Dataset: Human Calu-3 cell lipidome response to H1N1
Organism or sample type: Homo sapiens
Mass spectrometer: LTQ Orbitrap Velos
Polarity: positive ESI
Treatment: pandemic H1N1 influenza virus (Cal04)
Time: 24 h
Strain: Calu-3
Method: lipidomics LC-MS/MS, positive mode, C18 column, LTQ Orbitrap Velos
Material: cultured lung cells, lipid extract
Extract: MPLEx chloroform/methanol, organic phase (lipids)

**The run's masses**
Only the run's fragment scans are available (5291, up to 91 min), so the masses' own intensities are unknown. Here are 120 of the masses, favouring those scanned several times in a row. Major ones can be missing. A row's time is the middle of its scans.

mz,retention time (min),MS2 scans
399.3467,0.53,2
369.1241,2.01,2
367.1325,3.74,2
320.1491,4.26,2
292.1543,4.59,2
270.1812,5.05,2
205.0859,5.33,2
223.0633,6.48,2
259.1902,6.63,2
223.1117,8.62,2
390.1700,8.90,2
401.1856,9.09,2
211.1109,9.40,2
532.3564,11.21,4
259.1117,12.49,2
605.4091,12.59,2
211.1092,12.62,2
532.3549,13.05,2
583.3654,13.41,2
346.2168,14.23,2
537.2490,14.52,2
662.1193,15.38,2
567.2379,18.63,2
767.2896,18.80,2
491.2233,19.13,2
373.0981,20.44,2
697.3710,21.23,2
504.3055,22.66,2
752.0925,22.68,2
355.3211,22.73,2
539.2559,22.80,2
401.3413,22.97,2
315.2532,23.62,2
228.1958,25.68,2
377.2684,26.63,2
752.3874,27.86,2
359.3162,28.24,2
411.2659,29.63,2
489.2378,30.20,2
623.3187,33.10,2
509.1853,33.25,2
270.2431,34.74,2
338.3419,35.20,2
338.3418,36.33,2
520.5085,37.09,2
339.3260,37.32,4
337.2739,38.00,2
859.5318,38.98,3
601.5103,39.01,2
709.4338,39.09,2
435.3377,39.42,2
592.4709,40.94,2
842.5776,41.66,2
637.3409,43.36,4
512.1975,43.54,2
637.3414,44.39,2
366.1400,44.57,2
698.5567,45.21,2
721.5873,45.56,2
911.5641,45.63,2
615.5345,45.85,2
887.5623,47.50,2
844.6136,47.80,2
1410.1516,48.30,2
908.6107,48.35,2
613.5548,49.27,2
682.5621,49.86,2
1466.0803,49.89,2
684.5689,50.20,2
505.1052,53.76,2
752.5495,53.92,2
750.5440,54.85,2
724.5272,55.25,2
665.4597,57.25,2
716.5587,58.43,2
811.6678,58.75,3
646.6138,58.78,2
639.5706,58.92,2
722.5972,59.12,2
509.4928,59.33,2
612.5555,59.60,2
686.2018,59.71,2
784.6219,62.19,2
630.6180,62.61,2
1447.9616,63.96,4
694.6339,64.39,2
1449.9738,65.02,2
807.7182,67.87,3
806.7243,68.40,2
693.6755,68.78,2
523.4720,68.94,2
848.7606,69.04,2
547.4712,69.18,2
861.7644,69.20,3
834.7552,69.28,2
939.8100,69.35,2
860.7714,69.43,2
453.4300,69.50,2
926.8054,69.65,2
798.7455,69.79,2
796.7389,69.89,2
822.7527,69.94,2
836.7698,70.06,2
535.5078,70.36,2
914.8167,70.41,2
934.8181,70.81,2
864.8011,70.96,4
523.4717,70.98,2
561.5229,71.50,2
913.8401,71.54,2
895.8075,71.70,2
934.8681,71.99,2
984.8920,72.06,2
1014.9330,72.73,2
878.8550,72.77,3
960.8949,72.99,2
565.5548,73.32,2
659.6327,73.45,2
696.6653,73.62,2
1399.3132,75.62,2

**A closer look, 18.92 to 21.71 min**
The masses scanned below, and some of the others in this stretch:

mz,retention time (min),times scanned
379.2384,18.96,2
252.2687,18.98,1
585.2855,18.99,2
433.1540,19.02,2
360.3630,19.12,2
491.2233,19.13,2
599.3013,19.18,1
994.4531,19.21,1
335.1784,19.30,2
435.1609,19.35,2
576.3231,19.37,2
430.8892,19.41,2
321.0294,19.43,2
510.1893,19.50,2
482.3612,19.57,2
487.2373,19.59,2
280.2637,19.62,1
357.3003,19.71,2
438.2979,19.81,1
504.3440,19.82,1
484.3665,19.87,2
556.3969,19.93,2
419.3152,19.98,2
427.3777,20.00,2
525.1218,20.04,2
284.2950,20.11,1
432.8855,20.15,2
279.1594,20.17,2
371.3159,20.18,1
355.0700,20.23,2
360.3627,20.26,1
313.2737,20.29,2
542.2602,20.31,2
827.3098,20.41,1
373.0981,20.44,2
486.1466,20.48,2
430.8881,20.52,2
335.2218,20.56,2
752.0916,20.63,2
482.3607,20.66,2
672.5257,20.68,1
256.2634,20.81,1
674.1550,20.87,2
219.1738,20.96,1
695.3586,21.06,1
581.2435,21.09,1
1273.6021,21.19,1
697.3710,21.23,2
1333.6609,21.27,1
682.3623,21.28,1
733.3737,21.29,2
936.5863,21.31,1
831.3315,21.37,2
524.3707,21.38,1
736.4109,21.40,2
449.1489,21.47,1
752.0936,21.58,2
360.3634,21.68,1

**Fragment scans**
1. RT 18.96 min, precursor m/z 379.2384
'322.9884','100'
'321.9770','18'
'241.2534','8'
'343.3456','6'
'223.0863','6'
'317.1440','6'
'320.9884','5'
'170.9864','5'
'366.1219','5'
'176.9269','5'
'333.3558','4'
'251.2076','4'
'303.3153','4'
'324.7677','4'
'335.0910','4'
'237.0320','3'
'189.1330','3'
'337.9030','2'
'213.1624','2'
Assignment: Ion formula C24H31N2O2+; adduct and structure open. This scan alone may not settle the call. Much of the strong signal is not assigned to this ion.

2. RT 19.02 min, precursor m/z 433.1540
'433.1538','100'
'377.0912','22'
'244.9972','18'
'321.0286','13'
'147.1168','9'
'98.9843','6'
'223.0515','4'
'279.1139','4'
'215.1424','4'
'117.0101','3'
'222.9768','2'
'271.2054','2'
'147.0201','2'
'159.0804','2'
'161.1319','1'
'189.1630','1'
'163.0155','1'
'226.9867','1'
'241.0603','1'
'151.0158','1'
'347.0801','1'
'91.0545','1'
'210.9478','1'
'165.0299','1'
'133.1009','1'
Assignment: Losses from the precursor: C4H8 to 377.0912. Small ions: 161.1319 C12H17+, 147.1168 C11H15+. Tentative formulas, best first: C24H27NaO4P+ 0.14. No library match.

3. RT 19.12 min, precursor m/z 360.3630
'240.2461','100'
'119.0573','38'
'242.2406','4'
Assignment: Ion formula C25H46N+; adduct and structure open. This scan alone may not settle the call.

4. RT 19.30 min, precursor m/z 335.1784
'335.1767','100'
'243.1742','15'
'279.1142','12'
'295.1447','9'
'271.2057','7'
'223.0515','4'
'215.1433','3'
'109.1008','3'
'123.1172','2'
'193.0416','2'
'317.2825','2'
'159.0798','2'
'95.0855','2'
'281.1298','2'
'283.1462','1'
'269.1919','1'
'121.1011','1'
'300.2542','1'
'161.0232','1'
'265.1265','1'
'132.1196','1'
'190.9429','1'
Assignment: Small ions: 123.1172 C9H15+, 121.1011 C9H13+, 109.1008 C8H13+, 95.0855 C7H11+. Formula: undetermined. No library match.

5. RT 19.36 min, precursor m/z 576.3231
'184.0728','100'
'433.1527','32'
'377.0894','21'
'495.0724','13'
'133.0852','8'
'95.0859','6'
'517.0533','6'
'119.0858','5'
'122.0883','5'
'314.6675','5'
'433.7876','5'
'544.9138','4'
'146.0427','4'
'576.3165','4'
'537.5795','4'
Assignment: Small ions: 119.0858 C9H11+, 95.0859 C7H11+. Formula: undetermined. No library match.

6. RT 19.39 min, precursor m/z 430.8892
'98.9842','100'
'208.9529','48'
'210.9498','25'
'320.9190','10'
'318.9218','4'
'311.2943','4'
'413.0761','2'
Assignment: Reads as inorganic or metal-containing ion.

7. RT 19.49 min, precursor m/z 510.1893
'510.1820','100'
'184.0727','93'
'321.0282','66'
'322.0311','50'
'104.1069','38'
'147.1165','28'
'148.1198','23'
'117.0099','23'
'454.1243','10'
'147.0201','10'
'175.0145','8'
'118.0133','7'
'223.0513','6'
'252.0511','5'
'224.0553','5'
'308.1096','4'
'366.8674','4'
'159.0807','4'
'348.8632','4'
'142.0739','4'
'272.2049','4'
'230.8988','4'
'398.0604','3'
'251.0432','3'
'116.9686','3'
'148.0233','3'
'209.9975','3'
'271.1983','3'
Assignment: Small ions: 147.1165 C11H15+, 104.1069 C5H14NO+. Formula: undetermined. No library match.

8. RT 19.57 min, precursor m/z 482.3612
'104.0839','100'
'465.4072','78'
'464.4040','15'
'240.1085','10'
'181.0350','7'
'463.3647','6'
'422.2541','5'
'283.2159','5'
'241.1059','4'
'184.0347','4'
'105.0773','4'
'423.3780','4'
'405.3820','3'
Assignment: Ion formula C24H53NO6P+; adduct and structure open. This scan alone may not settle the call.

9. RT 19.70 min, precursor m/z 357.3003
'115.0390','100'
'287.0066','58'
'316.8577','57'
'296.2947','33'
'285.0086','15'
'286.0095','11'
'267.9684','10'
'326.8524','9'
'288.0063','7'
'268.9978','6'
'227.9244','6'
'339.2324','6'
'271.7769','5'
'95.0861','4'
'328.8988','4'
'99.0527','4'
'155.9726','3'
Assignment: Best ion formula, uncertain: C21H41O4+.

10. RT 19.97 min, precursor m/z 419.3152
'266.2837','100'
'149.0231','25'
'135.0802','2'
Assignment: Best ion formula, uncertain: C26H43O4+.

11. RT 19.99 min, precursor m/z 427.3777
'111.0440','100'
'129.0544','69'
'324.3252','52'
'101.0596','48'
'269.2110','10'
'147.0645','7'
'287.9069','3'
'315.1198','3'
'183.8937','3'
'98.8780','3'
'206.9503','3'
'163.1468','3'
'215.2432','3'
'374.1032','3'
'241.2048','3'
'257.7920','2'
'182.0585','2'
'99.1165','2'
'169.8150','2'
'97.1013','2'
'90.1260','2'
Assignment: C26H51O4+; most likely C26H50O4 as [M+H]+. No structure assigned. Likely class: Fatty Acyls.
Structure candidates for C26H50O4 [M+H]+, most likely first:
  bis(8-methylnonyl) hexanedioate, CC(C)CCCCCCCOC(=O)CCCCC(=O)OCCCCCCCC(C)C, p=21%
  didecyl hexanedioate, CCCCCCCCCCOC(=O)CCCCC(=O)OCCCCCCCCCC, p=8%
  bis(5-methyl-2-propan-2-ylhexyl) hexanedioate, CC(C)CCC(COC(=O)CCCCC(=O)OCC(CCC(C)C)C(C)C)C(C)C, p=3%
  not listed, p=68%
Peak formulas, by exact mass:
  m/z 269.2110 C16H29O3+ (C10H22O lost)
  m/z 147.0645 C6H11O4+
  m/z 129.0544 C6H9O3+
  m/z 111.0440 C6H7O2+
  m/z 101.0596 C5H9O2+

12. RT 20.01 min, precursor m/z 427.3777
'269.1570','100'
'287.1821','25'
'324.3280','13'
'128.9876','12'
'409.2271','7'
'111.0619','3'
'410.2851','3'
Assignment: Ion formula C26H51O4+; adduct and structure open. This scan alone may not settle the call. Much of the strong signal is not assigned to this ion.

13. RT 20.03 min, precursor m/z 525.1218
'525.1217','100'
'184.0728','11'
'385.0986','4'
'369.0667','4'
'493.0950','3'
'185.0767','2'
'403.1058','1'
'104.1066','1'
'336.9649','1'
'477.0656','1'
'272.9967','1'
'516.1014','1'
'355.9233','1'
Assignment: Losses from the precursor: CH4O to 493.0950. Small ions: 104.1066 C5H14NO+. Formula: undetermined. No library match.

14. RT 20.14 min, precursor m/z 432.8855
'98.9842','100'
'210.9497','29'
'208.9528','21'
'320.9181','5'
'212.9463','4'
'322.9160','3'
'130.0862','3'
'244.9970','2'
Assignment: Reads as inorganic or metal-containing ion.

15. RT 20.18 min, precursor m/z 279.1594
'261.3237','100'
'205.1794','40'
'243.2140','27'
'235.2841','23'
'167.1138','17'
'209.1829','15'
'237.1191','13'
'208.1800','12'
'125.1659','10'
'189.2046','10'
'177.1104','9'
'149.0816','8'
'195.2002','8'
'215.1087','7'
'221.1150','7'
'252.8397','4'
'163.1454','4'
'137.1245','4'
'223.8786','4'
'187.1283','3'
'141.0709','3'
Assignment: Ion formula C16H23O4+; adduct and structure open. This scan alone may not settle the call. Much of the strong signal is not assigned to this ion.

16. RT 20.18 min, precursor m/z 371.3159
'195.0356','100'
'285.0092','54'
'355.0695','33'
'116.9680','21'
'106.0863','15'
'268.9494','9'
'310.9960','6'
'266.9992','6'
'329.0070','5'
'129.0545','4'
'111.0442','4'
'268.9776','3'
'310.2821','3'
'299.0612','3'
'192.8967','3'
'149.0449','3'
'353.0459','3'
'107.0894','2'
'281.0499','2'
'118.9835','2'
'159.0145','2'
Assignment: Best ion formula, uncertain: C22H43O4+. Much of the strong signal is not assigned to this ion.

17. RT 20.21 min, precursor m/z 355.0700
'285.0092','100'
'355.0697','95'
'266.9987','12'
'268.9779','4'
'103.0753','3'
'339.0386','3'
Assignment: Reads as siloxane background ion.

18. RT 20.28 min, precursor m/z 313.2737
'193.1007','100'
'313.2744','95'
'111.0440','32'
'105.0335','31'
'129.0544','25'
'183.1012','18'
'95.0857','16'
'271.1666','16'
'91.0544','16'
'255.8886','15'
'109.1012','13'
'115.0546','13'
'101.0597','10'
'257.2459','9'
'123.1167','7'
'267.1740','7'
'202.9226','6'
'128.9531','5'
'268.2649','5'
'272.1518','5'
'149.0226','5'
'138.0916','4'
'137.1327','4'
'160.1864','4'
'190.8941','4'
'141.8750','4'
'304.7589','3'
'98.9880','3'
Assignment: Small ions: 123.1167 C9H15+, 109.1012 C8H13+, 101.0597 C5H9O2+, 95.0857 C7H11+, 91.0544 C7H7+. Formula: undetermined. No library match.

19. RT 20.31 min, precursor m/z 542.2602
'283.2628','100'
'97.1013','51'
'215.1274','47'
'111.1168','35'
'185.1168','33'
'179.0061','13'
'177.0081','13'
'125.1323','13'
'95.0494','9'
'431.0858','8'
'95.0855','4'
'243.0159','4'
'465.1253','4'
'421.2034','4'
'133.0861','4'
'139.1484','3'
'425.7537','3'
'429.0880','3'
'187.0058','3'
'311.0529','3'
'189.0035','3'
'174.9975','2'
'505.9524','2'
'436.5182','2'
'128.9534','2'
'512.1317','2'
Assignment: Small ions: 125.1323 C9H17+, 111.1168 C8H15+, 97.1013 C7H13+, 95.0494 C6H7O+. Formula: undetermined. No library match.

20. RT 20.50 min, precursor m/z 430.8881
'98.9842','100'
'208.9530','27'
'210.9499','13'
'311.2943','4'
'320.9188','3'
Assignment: Reads as inorganic or metal-containing ion.

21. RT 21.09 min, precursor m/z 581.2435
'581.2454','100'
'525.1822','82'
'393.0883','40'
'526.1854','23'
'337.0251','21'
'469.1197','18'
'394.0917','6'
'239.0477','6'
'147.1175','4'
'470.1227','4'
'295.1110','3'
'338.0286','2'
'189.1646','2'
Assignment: Losses from the precursor: C4H8 to 525.1822. Small ions: 147.1175 C11H15+. Formula: undetermined. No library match.

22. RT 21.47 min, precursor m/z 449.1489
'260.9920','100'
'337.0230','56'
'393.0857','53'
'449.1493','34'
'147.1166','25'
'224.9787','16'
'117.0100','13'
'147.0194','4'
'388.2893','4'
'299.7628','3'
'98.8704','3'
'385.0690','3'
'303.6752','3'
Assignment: Losses from the precursor: C4H8 to 393.0857. Small ions: 147.1166 C11H15+. Formula: undetermined. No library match.

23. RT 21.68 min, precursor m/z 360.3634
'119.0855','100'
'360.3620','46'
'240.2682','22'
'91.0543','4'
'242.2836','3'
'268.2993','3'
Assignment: Tentatively (4-ethylphenyl)methyl-dimethyl-tetradecylazanium, CCCCCCCCCCCCCC[N+](C)(C)Cc1ccc(CC)cc1 or a related isomer (C25H46N, [M]+). Likely class: Benzene and substituted derivatives.
Structure candidates for C25H46N [M]+, most likely first:
  (4-ethylphenyl)methyl-dimethyl-tetradecylazanium, CCCCCCCCCCCCCC[N+](C)(C)Cc1ccc(CC)cc1, p=37%
  not listed, p=63%
Peak formulas, by exact mass:
  m/z 360.3620 precursor
  m/z 240.2682 C16H34N+ (C9H12 lost)
  m/z 119.0855 C9H11+

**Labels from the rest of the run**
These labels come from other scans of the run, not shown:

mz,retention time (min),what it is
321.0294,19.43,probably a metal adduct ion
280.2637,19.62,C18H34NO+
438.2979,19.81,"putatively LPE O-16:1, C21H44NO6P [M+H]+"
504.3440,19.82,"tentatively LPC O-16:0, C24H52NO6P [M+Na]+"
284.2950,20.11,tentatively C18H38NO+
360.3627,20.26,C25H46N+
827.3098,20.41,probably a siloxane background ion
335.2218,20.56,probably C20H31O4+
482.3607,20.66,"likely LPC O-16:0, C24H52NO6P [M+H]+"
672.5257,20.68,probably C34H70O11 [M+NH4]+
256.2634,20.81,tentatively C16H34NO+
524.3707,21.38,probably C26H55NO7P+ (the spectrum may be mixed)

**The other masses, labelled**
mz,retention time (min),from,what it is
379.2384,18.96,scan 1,probably C24H31N2O2+ (the spectrum may be mixed)
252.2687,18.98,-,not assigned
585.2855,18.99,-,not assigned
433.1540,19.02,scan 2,not assigned
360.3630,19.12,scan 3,probably C25H46N+
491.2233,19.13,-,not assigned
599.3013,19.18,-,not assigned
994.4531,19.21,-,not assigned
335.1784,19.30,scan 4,not assigned
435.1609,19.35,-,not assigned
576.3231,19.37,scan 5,not assigned
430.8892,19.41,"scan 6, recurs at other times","probably an inorganic or metal-containing ion (perhaps background, or a peak's tail)"
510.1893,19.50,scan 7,not assigned
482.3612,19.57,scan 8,probably C24H53NO6P+
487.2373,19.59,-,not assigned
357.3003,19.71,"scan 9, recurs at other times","tentatively C21H41O4+ (perhaps background, or a peak's tail)"
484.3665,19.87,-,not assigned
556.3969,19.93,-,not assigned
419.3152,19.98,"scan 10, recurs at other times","tentatively C26H43O4+ (perhaps background, or a peak's tail)"
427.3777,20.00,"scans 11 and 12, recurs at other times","probably C26H50O4 [M+H]+ (perhaps background, or a peak's tail)"
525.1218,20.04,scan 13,not assigned
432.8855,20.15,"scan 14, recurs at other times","probably an inorganic or metal-containing ion (perhaps background, or a peak's tail)"
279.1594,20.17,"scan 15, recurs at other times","probably C16H23O4+ (the spectrum may be mixed) (perhaps background, or a peak's tail)"
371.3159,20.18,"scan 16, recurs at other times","tentatively C22H43O4+ (the spectrum may be mixed) (perhaps background, or a peak's tail)"
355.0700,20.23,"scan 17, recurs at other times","probably a siloxane background ion (perhaps background, or a peak's tail)"
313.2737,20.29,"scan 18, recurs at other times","not assigned (perhaps background, or a peak's tail)"
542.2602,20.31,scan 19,not assigned
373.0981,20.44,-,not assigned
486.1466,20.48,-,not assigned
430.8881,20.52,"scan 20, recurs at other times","probably an inorganic or metal-containing ion (perhaps background, or a peak's tail)"
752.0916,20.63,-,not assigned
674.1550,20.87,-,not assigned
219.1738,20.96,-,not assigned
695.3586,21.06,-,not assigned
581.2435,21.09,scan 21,not assigned
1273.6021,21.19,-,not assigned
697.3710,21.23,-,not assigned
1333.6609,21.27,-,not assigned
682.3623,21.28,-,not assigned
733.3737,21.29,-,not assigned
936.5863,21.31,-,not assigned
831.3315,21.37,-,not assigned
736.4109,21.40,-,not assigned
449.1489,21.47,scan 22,not assigned
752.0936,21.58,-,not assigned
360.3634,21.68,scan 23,"tentatively (4-ethylphenyl)methyl-dimethyl-tetradecylazanium or an isomer, C25H46N [M]+, usually a lab contaminant"